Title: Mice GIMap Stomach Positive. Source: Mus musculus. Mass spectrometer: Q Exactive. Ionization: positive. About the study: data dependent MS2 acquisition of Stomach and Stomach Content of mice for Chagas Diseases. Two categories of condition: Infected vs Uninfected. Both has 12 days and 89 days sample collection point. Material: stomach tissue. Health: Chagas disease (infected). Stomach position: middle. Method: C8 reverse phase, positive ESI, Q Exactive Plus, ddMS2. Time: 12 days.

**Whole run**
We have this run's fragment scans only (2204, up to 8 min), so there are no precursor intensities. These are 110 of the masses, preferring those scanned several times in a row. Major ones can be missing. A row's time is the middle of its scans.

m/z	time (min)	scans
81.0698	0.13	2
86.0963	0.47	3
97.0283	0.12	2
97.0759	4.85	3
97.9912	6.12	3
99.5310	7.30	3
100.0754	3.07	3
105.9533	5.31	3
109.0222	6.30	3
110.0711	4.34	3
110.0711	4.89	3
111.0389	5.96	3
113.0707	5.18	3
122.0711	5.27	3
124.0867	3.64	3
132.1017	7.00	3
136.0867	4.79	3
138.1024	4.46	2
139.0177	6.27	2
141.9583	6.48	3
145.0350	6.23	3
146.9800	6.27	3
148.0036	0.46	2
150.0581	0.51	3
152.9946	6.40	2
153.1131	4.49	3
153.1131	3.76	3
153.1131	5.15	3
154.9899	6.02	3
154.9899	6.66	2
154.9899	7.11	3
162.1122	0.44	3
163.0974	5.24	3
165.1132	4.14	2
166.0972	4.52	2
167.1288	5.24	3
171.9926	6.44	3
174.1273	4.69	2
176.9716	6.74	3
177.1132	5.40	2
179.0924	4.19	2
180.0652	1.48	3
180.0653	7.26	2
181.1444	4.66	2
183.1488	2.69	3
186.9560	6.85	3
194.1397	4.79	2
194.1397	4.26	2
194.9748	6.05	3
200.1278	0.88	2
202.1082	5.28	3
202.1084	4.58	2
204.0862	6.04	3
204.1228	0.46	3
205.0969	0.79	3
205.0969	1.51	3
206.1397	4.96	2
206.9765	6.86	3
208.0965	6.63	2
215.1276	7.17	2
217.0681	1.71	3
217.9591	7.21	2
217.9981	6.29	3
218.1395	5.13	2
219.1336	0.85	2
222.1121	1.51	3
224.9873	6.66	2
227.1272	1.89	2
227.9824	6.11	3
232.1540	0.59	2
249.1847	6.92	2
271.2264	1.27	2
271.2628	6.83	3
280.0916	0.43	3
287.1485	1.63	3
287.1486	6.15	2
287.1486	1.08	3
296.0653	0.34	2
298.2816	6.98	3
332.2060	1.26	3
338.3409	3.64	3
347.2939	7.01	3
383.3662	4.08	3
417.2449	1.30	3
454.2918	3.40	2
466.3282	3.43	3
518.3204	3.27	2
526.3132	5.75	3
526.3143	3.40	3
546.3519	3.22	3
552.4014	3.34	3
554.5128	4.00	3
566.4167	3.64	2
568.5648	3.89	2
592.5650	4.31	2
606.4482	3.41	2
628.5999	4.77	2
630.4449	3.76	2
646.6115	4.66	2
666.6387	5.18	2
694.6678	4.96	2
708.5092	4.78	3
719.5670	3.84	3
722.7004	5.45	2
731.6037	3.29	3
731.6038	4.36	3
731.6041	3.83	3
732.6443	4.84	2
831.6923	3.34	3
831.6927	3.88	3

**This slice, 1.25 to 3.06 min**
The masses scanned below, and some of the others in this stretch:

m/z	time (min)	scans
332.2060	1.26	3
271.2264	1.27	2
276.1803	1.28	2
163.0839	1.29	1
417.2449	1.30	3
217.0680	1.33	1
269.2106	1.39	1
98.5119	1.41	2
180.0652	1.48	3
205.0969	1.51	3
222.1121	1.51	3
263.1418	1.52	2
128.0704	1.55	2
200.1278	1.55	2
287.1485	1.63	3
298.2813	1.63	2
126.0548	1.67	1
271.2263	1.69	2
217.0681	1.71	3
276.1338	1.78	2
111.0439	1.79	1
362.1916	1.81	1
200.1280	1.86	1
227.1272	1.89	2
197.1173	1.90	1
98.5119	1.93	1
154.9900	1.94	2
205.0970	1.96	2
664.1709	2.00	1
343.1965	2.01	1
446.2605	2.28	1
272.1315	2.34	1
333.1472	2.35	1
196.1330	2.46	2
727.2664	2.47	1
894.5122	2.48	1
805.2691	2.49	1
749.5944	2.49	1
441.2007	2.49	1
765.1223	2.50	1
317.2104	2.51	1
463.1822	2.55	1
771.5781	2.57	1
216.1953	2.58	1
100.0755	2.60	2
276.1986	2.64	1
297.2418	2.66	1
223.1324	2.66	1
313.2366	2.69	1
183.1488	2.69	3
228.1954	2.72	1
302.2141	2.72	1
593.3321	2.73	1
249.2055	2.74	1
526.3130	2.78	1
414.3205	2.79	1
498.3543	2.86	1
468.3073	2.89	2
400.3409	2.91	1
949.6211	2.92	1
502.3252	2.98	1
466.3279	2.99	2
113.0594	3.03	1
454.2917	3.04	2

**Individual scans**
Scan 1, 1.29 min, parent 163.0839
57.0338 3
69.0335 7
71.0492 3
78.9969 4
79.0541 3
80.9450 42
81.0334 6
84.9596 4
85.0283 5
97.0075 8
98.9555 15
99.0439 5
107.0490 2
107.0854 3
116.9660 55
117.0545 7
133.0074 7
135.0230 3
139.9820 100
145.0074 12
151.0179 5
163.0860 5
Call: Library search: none. No confident formula. Small ions: 117.0545 C5H9O3+, 81.0334 C5H5O+, 69.0335 C4H5O+.

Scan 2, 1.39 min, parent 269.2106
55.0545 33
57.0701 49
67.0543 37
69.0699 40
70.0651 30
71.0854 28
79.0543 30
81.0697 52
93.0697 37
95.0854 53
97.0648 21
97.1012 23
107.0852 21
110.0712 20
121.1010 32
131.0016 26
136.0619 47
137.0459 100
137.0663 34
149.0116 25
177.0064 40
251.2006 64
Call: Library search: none. No confident formula. Precursor loses H2O to 251.2006. Small ions: 121.1010 C9H13+, 107.0852 C8H11+, 97.1012 C7H13+, 97.0648 C6H9O+, 95.0854 C7H11+, 93.0697 C7H9+, 81.0697 C6H9+, 79.0543 C6H7+, 71.0854 C5H11+, 69.0699 C5H9+, 67.0543 C5H7+, 57.0701 C4H9+, 55.0545 C4H7+.

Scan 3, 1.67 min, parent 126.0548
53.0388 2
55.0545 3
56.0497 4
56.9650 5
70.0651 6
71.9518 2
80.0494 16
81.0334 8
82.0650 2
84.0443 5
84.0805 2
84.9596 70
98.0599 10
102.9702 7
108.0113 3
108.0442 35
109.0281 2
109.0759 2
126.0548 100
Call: Likely formula C6H7NO2 ([M+H]+, ion C6H8NO2+).

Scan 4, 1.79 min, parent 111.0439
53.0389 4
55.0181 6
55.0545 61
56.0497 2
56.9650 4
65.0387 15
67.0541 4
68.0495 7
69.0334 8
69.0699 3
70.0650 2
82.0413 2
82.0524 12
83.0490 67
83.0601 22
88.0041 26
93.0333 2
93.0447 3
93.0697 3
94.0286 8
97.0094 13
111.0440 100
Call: Likely formula C6H6O2 ([M+H]+, ion C6H7O2+). Confidence 0.72.
Peak formulas, by exact mass:
  53.0389 C4H5+ (C2H2O2 lost)
  55.0181 C3H3O+ (C3H4O lost)
  55.0545 C4H7+ (C2O2 lost)
  65.0387 C5H5+ (CH2O2 lost)
  67.0541 C5H7+ (CO2 lost)
  69.0334 C4H5O+ (C2H2O lost)
  83.0490 C5H7O+ (CO lost)
  111.0440 C6H7O2+ precursor
Candidates for C6H6O2 [M+H]+, with the chance of each:
  5-Methylfurfural, Cc1ccc(C=O)o1 (0.27)
  Hydroquinone, Oc1ccc(O)cc1 (0.07)
  2H-pyran-4-carbaldehyde, O=CC1=CCOC=C1 (0.03)
  something else (0.63)

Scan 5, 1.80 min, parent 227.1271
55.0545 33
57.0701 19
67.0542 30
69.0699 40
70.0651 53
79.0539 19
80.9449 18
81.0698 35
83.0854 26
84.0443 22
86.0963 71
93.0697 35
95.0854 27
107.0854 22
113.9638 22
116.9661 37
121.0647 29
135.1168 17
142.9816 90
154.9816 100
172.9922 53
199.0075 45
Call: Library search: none. No confident formula. Precursor loses C5H8O4 to 95.0854, C6H10O4 to 81.0698. Small ions: 135.1168 C10H15+, 121.0647 C8H9O+, 107.0854 C8H11+, 95.0854 C7H11+, 93.0697 C7H9+, 86.0963 C5H12N+, 83.0854 C6H11+, 81.0698 C6H9+, 79.0539 C6H7+, 70.0651 C4H8N+, 69.0699 C5H9+, 67.0542 C5H7+, 57.0701 C4H9+, 55.0545 C4H7+.

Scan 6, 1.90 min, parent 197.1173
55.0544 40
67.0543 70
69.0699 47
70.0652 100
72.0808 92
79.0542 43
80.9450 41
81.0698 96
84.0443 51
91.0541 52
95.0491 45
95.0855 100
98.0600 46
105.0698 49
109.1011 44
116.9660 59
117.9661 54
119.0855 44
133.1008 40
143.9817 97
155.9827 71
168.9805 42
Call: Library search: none. No confident formula. Precursor loses CH2O2 + H2O to 133.1008. Small ions: 133.1008 C10H13+, 119.0855 C9H11+, 109.1011 C8H13+, 105.0698 C8H9+, 95.0855 C7H11+, 95.0491 C6H7O+, 91.0541 C7H7+, 81.0698 C6H9+, 79.0542 C6H7+, 72.0808 C4H10N+, 69.0699 C5H9+, 67.0543 C5H7+, 55.0544 C4H7+.

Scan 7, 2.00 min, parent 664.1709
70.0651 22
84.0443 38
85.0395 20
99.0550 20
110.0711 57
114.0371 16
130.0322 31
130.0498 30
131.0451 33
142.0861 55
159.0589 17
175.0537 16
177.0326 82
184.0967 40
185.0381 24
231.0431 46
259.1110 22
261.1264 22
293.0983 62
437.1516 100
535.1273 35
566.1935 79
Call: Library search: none. No confident formula. Precursor loses H3PO4 to 566.1935, C5H7NO3 to 535.1273. Small ions: 142.0861 C7H12NO2+, 130.0498 C5H8NO3+, 110.0711 C5H8N3+, 99.0550 C4H7N2O+, 85.0395 C3H5N2O+, 84.0443 C4H6NO+, 70.0651 C4H8N+.

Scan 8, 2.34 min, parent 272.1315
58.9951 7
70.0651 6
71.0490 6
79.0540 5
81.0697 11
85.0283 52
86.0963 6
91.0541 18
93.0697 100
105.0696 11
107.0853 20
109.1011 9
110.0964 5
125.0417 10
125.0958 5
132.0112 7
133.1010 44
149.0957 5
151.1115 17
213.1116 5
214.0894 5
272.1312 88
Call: Tentative composition C13H22NO3S+. This ion alone may not settle the call. Confidence 0.69.
Peak formulas, by exact mass:
  58.9951 C2H3S+
  70.0651 C4H8N+
  71.0490 C4H7O+
  79.0540 C6H7+
  81.0697 C6H9+
  85.0283 C4H5O2+
  86.0963 C5H12N+
  91.0541 C7H7+
  93.0697 C7H9+
  105.0696 C8H9+
  107.0853 C8H11+
  109.1011 C8H13+
  110.0964 C7H12N+
  125.0417 C7H9S+
  125.0958 C8H13O+
  132.0112 C4H6NO2S+
  133.1010 C10H13+
  149.0957 C10H13O+
  151.1115 C10H15O+
  214.0894 C10H16NO2S+ (C3H6O lost)
  272.1312 C13H22NO3S+ precursor

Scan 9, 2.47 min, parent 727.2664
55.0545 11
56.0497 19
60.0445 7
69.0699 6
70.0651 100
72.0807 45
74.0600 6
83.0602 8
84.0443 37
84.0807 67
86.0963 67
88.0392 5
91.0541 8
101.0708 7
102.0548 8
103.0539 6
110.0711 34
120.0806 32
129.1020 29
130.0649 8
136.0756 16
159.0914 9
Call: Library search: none. Tentative formulas, best first: C31H43N4O16+, score 0.12. Small ions: 159.0914 C10H11N2+, 136.0756 C8H10NO+, 130.0649 C9H8N+, 129.1020 C6H13N2O+, 120.0806 C8H10N+, 110.0711 C5H8N3+, 103.0539 C8H7+, 102.0548 C4H8NO2+, 101.0708 C4H9N2O+, 91.0541 C7H7+, 88.0392 C3H6NO2+, 86.0963 C5H12N+, 84.0807 C5H10N+, 84.0443 C4H6NO+, 83.0602 C4H7N2+, 74.0600 C3H8NO+, 72.0807 C4H10N+, 70.0651 C4H8N+, 69.0699 C5H9+, 60.0445 C2H6NO+, 56.0497 C3H6N+, 55.0545 C4H7+.

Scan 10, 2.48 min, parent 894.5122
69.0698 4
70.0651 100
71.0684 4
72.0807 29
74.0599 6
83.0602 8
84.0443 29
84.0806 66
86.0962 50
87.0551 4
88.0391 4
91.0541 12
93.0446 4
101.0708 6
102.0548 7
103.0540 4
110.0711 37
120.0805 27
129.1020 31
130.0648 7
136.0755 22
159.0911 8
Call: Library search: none. No confident formula. Small ions: 159.0911 C10H11N2+, 136.0755 C8H10NO+, 130.0648 C9H8N+, 129.1020 C6H13N2O+, 120.0805 C8H10N+, 110.0711 C5H8N3+, 102.0548 C4H8NO2+, 101.0708 C4H9N2O+, 91.0541 C7H7+, 86.0962 C5H12N+, 84.0806 C5H10N+, 84.0443 C4H6NO+, 83.0602 C4H7N2+, 74.0599 C3H8NO+, 72.0807 C4H10N+, 70.0651 C4H8N+.

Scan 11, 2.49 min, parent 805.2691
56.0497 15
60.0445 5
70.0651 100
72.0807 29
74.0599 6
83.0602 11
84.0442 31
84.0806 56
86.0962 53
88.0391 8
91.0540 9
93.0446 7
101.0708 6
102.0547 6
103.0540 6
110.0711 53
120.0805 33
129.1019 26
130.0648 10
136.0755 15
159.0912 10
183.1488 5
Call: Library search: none. No confident formula. Small ions: 159.0912 C10H11N2+, 136.0755 C8H10NO+, 130.0648 C9H8N+, 129.1019 C6H13N2O+, 120.0805 C8H10N+, 110.0711 C5H8N3+, 103.0540 C8H7+, 102.0547 C4H8NO2+, 101.0708 C4H9N2O+, 93.0446 C5H5N2+, 91.0540 C7H7+, 88.0391 C3H6NO2+, 86.0962 C5H12N+, 84.0806 C5H10N+, 84.0442 C4H6NO+, 83.0602 C4H7N2+, 74.0599 C3H8NO+, 72.0807 C4H10N+, 70.0651 C4H8N+, 60.0445 C2H6NO+, 56.0497 C3H6N+.

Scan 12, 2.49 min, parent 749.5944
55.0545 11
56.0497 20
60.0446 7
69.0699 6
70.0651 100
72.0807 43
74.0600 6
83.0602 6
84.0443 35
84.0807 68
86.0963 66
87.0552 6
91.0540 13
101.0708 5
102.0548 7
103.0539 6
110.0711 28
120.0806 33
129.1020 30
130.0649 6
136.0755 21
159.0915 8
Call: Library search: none. No confident formula. Small ions: 159.0915 C10H11N2+, 136.0755 C8H10NO+, 130.0649 C9H8N+, 129.1020 C6H13N2O+, 120.0806 C8H10N+, 110.0711 C5H8N3+, 103.0539 C8H7+, 102.0548 C4H8NO2+, 101.0708 C4H9N2O+, 91.0540 C7H7+, 87.0552 C3H7N2O+, 86.0963 C5H12N+, 84.0807 C5H10N+, 84.0443 C4H6NO+, 83.0602 C4H7N2+, 74.0600 C3H8NO+, 72.0807 C4H10N+, 70.0651 C4H8N+, 69.0699 C5H9+, 60.0446 C2H6NO+, 56.0497 C3H6N+, 55.0545 C4H7+.

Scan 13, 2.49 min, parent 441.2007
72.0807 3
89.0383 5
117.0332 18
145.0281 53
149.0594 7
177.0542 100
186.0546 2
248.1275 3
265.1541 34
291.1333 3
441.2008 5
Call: C24H28N2O6, [M+H]+: Diferuloyl putrescine or an isomer (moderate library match). COc1cc(C=CC(=O)NCCCCNC(=O)C=Cc2ccc(O)c(OC)c2)ccc1O. (Phenols).
Peak formulas, by exact mass:
  117.0332 C8H5O+
  145.0281 C9H5O2+
  149.0594 C9H9O2+
  177.0542 C10H9O3+
  248.1275 C14H18NO3+
  265.1541 C14H21N2O3+
  291.1333 C15H19N2O4+
  441.2008 C24H29N2O6+ precursor

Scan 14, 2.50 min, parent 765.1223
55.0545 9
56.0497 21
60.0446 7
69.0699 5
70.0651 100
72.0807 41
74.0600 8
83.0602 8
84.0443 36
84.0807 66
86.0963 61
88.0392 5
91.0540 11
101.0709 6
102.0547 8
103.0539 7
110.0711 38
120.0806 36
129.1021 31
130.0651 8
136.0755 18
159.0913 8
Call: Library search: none. No confident formula. Small ions: 159.0913 C10H11N2+, 136.0755 C8H10NO+, 130.0651 C9H8N+, 129.1021 C6H13N2O+, 120.0806 C8H10N+, 110.0711 C5H8N3+, 103.0539 C8H7+, 102.0547 C4H8NO2+, 101.0709 C4H9N2O+, 91.0540 C7H7+, 86.0963 C5H12N+, 84.0807 C5H10N+, 84.0443 C4H6NO+, 83.0602 C4H7N2+, 74.0600 C3H8NO+, 72.0807 C4H10N+, 70.0651 C4H8N+, 69.0699 C5H9+, 60.0446 C2H6NO+, 56.0497 C3H6N+, 55.0545 C4H7+.

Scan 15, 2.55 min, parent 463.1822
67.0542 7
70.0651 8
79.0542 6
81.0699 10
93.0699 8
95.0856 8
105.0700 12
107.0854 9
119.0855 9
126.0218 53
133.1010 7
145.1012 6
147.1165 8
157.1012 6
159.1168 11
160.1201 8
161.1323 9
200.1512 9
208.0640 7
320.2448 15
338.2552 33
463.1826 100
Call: Appears at about the same time as scan 13, and together they fit one molecule, C24H28N2O6, as [M+H]+ there and [M+Na]+ here. Tentatively Diferuloyl putrescine, COc1cc(C=CC(=O)NCCCCNC(=O)C=Cc2ccc(O)c(OC)c2)ccc1O (C24H28N2O6, [M+Na]+). This ion alone may not settle the call. Confidence 0.59.
Peak formulas, by exact mass:
  67.0542 C5H7+
  70.0651 C4H8N+
  79.0542 C6H7+
  81.0699 C6H9+
  93.0699 C7H9+
  95.0856 C7H11+
  105.0700 C8H9+
  107.0854 C8H11+
  119.0855 C9H11+
  133.1010 C10H13+
  145.1012 C11H13+
  147.1165 C11H15+
  157.1012 C12H13+
  159.1168 C12H15+
  161.1323 C12H17+
  463.1826 C24H28N2NaO6+ precursor

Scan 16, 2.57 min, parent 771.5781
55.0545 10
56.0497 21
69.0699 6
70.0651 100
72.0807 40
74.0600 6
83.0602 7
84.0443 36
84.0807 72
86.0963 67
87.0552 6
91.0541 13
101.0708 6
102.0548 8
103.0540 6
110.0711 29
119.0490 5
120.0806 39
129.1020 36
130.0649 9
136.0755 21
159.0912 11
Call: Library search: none. No confident formula. Small ions: 159.0912 C10H11N2+, 136.0755 C8H10NO+, 130.0649 C9H8N+, 129.1020 C6H13N2O+, 120.0806 C8H10N+, 110.0711 C5H8N3+, 103.0540 C8H7+, 102.0548 C4H8NO2+, 101.0708 C4H9N2O+, 91.0541 C7H7+, 87.0552 C3H7N2O+, 86.0963 C5H12N+, 84.0807 C5H10N+, 84.0443 C4H6NO+, 83.0602 C4H7N2+, 74.0600 C3H8NO+, 72.0807 C4H10N+, 70.0651 C4H8N+, 69.0699 C5H9+, 56.0497 C3H6N+, 55.0545 C4H7+.

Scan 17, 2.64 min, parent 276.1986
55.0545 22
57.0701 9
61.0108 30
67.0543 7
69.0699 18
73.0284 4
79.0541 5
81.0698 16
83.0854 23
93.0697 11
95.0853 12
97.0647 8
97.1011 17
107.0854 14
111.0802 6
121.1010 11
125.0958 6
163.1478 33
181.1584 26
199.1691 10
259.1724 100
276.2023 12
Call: Tentative composition C14H30NO2S+. A better scan would help confirm this. Confidence 0.74.
Peak formulas, by exact mass:
  55.0545 C4H7+
  57.0701 C4H9+
  61.0108 C2H5S+
  67.0543 C5H7+
  69.0699 C5H9+
  73.0284 C3H5O2+
  79.0541 C6H7+
  81.0698 C6H9+
  83.0854 C6H11+
  93.0697 C7H9+
  95.0853 C7H11+
  97.0647 C6H9O+
  97.1011 C7H13+
  107.0854 C8H11+
  111.0802 C7H11O+
  121.1010 C9H13+
  125.0958 C8H13O+
  163.1478 C12H19+
  181.1584 C12H21O+
  199.1691 C12H23O2+ (C2H7NS lost)
  259.1724 C14H27O2S+ (NH3 lost)
Candidates for C14H26O2S [M+NH4]+, with the chance of each:
  CCCCCCCCCC1CC(=O)OCCS1 (in silico) (0.10)
  something else (0.90)

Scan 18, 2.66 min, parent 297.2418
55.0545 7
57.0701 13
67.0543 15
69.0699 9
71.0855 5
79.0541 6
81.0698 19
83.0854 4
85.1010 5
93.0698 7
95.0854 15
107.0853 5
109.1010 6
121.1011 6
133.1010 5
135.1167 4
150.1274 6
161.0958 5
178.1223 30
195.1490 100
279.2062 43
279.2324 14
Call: Composition C18H33O3+; not identified further. Some main peaks are unassigned, so the spectrum may be mixed.

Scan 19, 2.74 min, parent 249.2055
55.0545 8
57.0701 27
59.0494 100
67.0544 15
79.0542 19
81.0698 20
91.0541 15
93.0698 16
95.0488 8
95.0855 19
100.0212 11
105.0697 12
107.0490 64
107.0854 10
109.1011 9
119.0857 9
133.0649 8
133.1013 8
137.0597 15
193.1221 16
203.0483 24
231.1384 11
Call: Likely formula C13H28O4 ([M+H]+, ion C13H29O4+). Confidence 0.93. Likely class: Organooxygen compounds. A better scan would help confirm this.
Peak formulas, by exact mass:
  55.0545 C4H7+
  57.0701 C4H9+
  59.0494 C3H7O+
  67.0544 C5H7+
  79.0542 C6H7+
  81.0698 C6H9+
  91.0541 C7H7+
  93.0698 C7H9+
  95.0488 C6H7O+
  95.0855 C7H11+
  105.0697 C8H9+
  107.0854 C8H11+
  109.1011 C8H13+
  119.0857 C9H11+
  133.1013 C10H13+
Candidates for C13H28O4 [M+H]+, with the chance of each:
  2-[2-(2-butoxypropoxy)propoxy]propan-1-ol, CCCCOC(C)COC(C)COC(C)CO (0.05)
  3-[3-(3-butoxypropoxy)propoxy]propan-1-ol, CCCCOCCCOCCCOCCCO (0.05)
  something else (0.90)

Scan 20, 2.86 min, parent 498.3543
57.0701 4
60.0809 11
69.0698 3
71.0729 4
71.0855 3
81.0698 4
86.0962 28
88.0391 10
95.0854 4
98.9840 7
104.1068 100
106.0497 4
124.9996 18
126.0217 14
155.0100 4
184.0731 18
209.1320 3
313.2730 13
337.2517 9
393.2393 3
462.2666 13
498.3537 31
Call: Likely formula C24H52NO7P ([M+H]+, ion C24H53NO7P+). Confidence 0.90. Likely class: Glycerophospholipids.
Peak formulas, by exact mass:
  60.0809 C3H10N+
  86.0962 C5H12N+
  88.0391 C3H6NO2+
  95.0854 C7H11+
  98.9840 H4O4P+
  104.1068 C5H14NO+
  124.9996 C2H6O4P+
  184.0731 C5H15NO4P+
  313.2730 C19H37O3+
  498.3537 C24H53NO7P+ precursor

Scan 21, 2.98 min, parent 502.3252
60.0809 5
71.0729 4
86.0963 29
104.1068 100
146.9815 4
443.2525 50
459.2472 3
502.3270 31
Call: Likely formula C24H50NO6P ([M+Na]+, ion C24H50NNaO6P+). Confidence 0.99. Likely class: Glycerophospholipids.
Peak formulas, by exact mass:
  60.0809 C3H10N+
  86.0963 C5H12N+
  104.1068 C5H14NO+
  443.2525 C21H41NaO6P+ (C3H9N lost)
  502.3270 C24H50NNaO6P+ precursor

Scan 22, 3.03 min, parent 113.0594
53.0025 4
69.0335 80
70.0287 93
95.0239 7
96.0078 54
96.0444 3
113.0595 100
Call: Composition C6H9O2+; not identified further.

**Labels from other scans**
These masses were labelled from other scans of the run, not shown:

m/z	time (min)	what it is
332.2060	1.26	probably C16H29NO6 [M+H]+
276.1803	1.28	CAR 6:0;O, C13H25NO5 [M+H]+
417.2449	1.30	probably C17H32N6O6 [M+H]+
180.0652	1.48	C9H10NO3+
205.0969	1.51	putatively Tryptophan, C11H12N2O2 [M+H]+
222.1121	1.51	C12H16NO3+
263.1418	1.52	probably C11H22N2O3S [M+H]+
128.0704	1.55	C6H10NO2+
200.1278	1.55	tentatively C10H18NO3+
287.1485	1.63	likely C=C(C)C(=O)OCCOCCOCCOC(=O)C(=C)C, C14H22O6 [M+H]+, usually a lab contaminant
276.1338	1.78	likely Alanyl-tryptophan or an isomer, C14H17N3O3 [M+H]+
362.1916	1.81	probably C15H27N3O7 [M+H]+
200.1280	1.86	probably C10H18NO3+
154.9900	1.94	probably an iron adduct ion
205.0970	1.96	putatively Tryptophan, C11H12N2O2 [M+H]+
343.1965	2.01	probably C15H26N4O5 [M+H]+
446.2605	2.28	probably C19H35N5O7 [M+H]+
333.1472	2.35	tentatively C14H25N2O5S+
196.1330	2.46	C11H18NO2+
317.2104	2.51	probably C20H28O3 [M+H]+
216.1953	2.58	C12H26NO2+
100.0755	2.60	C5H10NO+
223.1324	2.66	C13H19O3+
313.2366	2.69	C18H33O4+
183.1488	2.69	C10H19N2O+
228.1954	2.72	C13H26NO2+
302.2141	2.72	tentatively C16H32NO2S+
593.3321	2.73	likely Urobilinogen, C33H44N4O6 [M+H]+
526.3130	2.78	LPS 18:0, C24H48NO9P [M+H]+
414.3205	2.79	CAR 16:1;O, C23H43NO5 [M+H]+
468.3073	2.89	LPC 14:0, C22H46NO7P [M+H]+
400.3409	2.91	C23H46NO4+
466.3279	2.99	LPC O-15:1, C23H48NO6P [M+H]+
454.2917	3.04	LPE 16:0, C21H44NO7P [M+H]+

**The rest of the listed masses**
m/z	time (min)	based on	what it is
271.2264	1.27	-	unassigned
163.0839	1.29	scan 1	unassigned
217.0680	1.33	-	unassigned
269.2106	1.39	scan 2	unassigned
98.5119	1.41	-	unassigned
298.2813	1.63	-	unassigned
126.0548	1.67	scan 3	probably C6H7NO2 [M+H]+
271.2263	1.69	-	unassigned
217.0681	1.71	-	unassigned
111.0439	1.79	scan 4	probably C6H6O2 [M+H]+
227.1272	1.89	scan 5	unassigned
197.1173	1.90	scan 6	unassigned
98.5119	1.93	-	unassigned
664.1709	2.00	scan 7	unassigned
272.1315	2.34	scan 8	tentatively C13H22NO3S+
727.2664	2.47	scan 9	unassigned
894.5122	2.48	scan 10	unassigned
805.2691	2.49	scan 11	unassigned
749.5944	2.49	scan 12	unassigned
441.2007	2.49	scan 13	tentatively Diferuloyl putrescine or an isomer, C24H28N2O6 [M+H]+
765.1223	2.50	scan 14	unassigned
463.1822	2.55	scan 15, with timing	probably [M+Na]+ of the molecule that gives 441.2007 (tentatively Diferuloyl putrescine or an isomer)
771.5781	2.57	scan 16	unassigned
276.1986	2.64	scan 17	tentatively C14H30NO2S+
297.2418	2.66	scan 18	probably C18H33O3+ (the spectrum may be mixed)
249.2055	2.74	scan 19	probably C13H28O4 [M+H]+
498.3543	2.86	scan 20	probably C24H52NO7P [M+H]+
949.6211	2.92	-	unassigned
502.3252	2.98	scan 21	probably C24H50NO6P [M+Na]+
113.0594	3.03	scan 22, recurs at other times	probably C6H9O2+ (perhaps background, or a peak's tail)

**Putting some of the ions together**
- At 2.49 min, 2 masses probably come from one molecule, tentatively Diferuloyl putrescine or an isomer (C24H28N2O6): 441.2007 [M+H]+ and 463.1822 [M+Na]+.